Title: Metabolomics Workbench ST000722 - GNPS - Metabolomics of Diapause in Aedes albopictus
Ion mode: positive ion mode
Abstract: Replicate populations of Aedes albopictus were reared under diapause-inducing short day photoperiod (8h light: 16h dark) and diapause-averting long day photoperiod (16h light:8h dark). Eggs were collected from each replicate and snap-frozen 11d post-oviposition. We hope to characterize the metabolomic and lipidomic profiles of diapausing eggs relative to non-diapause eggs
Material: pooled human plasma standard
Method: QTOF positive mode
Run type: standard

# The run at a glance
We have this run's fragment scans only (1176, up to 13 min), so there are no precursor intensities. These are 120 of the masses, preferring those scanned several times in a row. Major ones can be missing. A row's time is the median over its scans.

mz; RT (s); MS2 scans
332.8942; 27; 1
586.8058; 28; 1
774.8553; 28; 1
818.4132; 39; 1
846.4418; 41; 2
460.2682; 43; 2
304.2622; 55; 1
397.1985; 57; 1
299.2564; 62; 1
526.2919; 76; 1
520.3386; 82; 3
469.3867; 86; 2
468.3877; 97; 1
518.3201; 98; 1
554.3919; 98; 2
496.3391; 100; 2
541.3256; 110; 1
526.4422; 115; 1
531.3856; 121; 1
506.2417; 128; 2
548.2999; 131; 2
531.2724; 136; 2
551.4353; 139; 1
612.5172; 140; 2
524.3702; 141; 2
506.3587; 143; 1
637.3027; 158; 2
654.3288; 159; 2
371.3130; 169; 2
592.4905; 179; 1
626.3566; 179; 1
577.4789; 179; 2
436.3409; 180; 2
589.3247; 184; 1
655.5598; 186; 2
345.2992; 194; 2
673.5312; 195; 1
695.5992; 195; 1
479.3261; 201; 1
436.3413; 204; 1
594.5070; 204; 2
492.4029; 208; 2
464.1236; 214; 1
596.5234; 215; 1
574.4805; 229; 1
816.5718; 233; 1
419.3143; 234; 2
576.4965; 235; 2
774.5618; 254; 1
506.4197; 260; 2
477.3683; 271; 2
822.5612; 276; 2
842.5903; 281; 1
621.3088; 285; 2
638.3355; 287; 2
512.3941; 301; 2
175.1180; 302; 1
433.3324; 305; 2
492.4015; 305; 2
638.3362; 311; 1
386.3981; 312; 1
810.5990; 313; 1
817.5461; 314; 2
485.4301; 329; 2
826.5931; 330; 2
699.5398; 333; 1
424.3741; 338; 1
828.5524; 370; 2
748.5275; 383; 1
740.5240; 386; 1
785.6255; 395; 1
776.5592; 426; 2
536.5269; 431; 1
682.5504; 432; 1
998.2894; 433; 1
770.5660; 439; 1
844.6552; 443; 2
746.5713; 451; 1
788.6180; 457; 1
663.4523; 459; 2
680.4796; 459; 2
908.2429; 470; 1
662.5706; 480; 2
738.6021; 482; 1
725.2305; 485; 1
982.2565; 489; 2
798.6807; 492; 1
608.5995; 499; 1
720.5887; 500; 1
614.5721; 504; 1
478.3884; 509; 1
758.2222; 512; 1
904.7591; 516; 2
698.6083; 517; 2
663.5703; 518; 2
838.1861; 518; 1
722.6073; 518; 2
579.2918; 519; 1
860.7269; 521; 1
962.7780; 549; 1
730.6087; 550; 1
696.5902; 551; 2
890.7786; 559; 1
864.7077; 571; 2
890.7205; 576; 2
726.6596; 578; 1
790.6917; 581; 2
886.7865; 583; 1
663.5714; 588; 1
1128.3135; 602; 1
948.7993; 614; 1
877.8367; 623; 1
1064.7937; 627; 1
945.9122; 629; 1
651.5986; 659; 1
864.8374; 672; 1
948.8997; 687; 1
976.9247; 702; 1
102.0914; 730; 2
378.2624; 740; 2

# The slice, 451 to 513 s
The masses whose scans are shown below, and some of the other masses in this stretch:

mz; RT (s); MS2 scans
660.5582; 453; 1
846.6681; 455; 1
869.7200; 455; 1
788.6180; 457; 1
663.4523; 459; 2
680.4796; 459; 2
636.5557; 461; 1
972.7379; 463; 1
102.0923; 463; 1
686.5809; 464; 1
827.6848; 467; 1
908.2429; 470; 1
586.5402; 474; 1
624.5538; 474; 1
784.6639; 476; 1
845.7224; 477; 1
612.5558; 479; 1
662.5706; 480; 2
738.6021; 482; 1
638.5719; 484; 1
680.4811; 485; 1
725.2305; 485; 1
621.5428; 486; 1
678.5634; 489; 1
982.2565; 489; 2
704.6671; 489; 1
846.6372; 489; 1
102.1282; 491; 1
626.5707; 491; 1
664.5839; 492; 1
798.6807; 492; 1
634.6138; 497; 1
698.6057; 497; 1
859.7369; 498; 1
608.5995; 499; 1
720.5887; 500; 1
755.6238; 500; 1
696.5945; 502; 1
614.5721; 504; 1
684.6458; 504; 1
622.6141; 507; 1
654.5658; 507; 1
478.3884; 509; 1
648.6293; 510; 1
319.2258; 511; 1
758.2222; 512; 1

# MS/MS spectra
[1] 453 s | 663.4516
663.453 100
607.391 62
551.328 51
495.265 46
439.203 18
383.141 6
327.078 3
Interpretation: Tris(2,4-di-tert-butylphenyl)phosphate, C42H63O4P, [M+H]+, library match (level 2). SMILES CC(C)(C)c1ccc(OP(=O)(Oc2ccc(C(C)(C)C)cc2C(C)(C)C)Oc2ccc(C(C)(C)C)cc2C(C)(C)C)c(C(C)(C)C)c1 A positional isomer or stereoisomer could give the same spectrum.
Fragment ions: 383.141 C22H24O4P+ | 439.203 C26H32O4P+ | 495.265 C30H40O4P+ | 551.328 C34H48O4P+ | 607.391 C38H56O4P+ loss of C4H8 | 663.453 C42H64O4P+ (precursor)

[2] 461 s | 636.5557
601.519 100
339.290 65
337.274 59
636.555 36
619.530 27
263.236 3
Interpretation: [M+NH4]+ of DG 18:1_18:2, C39H70O5 (rule-based lipid annotation).
Fragment ions: 337.274 C21H37O3+ | 339.290 C21H39O3+ | 601.519 C39H69O4+ loss of H2O + NH3 | 619.530 C39H71O5+ loss of NH3 | 636.555 C39H74NO5+ (precursor)

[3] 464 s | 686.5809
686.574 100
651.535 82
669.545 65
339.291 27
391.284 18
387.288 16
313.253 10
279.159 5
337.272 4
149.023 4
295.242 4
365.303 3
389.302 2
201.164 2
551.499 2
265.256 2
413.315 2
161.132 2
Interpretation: Tentative formulas, best first: C42H76N3O4+, score 0.10.

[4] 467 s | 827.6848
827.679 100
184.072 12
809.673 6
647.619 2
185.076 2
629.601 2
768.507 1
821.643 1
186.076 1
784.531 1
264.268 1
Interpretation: Mass differences fit H2O to 809.673, C6H12O6 to 647.619.

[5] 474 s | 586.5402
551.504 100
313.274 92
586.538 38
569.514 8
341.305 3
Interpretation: Level 3: DG 16:0_16:0 | C35H68O5 | [M+NH4]+.
Fragment ions: 313.274 C19H37O3+ | 551.504 C35H67O4+ loss of H2O + NH3 | 569.514 C35H69O5+ loss of NH3 | 586.538 C35H72NO5+ (precursor)

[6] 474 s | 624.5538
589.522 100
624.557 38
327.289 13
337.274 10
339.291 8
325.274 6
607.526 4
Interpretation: The ion is C38H74NO5+.

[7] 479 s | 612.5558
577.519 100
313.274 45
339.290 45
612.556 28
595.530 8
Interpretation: [M+NH4]+ of DG 16:0_18:1, C37H70O5 (rule-based lipid annotation). Double-bond positions are not determined.
Fragment ions: 313.274 C19H37O3+ | 339.290 C21H39O3+ | 577.519 C37H69O4+ loss of H2O + NH3 | 595.530 C37H71O5+ loss of NH3 | 612.556 C37H74NO5+ (precursor)

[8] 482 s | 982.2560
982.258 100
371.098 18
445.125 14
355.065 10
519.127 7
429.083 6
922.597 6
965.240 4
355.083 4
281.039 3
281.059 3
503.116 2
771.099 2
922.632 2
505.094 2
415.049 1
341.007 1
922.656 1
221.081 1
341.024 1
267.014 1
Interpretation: Reads as siloxane background ion. A better scan would help confirm this. (p = 0.93)

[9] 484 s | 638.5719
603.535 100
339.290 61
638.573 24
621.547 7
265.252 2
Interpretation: The fragments point to diacylglycerol: DG 18:1_18:1, C39H72O5, [M+NH4]+.
Fragment ions: 339.290 C21H39O3+ | 603.535 C39H71O4+ loss of H2O + NH3 | 621.547 C39H73O5+ loss of NH3 | 638.573 C39H76NO5+ (precursor)

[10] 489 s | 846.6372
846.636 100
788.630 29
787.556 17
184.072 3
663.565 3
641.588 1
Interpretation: Probably PC O-40:4, C48H90NO7P, as [M+Na]+. A better scan would help confirm this. (p = 0.85).
Fragment ions: 787.556 C45H81NaO7P+ loss of C3H9N | 846.636 C48H90NNaO7P+ (precursor)

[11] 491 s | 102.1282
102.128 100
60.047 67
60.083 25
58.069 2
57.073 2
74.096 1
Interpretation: Tentative composition C6H16N+.

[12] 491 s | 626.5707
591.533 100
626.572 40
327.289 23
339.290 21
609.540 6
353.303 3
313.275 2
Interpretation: The fragments point to diacylglycerol: DG 17:0_18:1, C38H72O5, [M+NH4]+. Double-bond positions are not determined.
Fragment ions: 327.289 C20H39O3+ | 339.290 C21H39O3+ | 591.533 C38H71O4+ loss of H2O + NH3 | 626.572 C38H76NO5+ (precursor)

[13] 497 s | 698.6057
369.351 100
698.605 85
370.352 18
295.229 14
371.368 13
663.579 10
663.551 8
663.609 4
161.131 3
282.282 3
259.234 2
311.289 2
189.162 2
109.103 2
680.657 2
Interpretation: C45H80NO4+; most likely C45H76O4 as [M+NH4]+. No structure assigned. (p = 0.87). Class: Steroids and steroid derivatives. A better scan would help confirm this.
Fragment ions: 295.229 C21H29N+• | 369.351 C27H45+ | 371.368 C27H47+ | 698.605 C45H80NO4+ (precursor)

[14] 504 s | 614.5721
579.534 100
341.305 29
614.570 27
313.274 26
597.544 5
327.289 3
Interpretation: [M+NH4]+ of DG 16:0_18:0, C37H72O5 (rule-based lipid annotation).
Fragment ions: 313.274 C19H37O3+ | 341.305 C21H41O3+ | 579.534 C37H71O4+ loss of H2O + NH3 | 597.544 C37H73O5+ loss of NH3 | 614.570 C37H76NO5+ (precursor)

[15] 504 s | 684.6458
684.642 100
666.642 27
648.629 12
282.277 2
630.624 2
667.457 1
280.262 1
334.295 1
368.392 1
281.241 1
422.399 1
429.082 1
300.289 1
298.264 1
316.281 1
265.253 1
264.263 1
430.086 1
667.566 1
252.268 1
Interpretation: Tentative formulas, best first: C42H86NO5+, score 0.40.

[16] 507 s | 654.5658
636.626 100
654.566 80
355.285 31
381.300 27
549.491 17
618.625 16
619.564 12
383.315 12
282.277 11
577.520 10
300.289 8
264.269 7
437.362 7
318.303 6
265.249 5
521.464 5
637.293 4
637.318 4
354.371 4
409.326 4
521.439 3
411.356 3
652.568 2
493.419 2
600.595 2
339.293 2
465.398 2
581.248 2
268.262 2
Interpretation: Tentative composition C39H76NO6+. A better scan would help confirm this.

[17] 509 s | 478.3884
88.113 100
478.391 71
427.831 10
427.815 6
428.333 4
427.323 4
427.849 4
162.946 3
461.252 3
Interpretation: Small ions: 88.113 C5H14N+. Tentative formulas, best first: C29H52NO4+, score 0.25.

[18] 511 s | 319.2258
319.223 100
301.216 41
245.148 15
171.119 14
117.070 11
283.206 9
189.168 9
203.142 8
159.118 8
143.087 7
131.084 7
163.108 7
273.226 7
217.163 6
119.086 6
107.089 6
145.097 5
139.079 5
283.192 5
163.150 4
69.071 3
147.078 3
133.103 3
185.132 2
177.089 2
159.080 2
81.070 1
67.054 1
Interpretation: Mass differences fit H2O to 301.216. Small ions: 131.084 C10H11+, 119.086 C9H11+, 117.070 C9H9+, 69.071 C5H9+.

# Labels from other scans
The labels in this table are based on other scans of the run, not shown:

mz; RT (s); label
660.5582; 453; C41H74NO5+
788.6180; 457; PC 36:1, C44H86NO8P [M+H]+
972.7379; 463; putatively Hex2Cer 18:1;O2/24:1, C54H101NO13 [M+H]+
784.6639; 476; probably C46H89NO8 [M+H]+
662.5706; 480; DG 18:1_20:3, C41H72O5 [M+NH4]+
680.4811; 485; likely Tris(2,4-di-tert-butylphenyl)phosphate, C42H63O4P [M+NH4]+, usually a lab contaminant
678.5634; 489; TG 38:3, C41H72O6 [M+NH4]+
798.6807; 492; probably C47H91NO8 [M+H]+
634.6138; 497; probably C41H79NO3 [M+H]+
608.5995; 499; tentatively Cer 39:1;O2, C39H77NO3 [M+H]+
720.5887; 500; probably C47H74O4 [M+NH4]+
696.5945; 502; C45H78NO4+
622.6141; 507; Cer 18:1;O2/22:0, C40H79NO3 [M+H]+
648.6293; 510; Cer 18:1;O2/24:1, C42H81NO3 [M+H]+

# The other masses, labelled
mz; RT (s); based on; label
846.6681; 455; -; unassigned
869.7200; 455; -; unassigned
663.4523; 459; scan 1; putatively Tris(2,4-di-tert-butylphenyl)phosphate, C42H63O4P [M+H]+, usually a lab contaminant
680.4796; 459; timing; probably [M+NH4]+ of the molecule that gives 663.4523 (putatively Tris(2,4-di-tert-butylphenyl)phosphate), usually a lab contaminant
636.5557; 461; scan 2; DG 18:1_18:2, C39H70O5 [M+NH4]+
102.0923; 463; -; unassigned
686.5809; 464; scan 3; unassigned
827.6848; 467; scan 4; unassigned
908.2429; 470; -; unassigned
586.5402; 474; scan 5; DG 16:0_16:0, C35H68O5 [M+NH4]+
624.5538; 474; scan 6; probably C38H74NO5+
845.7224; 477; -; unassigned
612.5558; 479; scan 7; DG 16:0_18:1, C37H70O5 [M+NH4]+
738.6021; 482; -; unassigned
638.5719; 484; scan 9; DG 18:1_18:1, C39H72O5 [M+NH4]+
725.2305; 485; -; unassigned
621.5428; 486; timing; probably [M+H]+ of the molecule that gives 638.5719 (DG 18:1_18:1)
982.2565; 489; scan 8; probably a siloxane background ion
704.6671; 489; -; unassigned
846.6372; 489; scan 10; likely PC O-40:4, C48H90NO7P [M+Na]+
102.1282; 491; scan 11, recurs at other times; tentatively C6H16N+ (perhaps background, or a peak's tail)
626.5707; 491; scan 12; DG 17:0_18:1, C38H72O5 [M+NH4]+
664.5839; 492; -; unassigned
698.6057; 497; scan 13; probably C45H76O4 [M+NH4]+
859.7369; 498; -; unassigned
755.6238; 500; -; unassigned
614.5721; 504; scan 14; DG 16:0_18:0, C37H72O5 [M+NH4]+
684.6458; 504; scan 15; unassigned
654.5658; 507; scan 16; tentatively C39H76NO6+
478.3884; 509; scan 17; unassigned
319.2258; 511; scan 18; unassigned
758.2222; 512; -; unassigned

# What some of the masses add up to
- At 459 s, 2 masses probably come from one molecule, putatively Tris(2,4-di-tert-butylphenyl)phosphate (C42H63O4P), usually a lab contaminant: 663.4523 [M+H]+ and 680.4796 [M+NH4]+.
- At 484 s, 2 masses probably come from one molecule, DG 18:1_18:1 (C39H72O5): 638.5719 [M+NH4]+ and 621.5428 [M+H]+.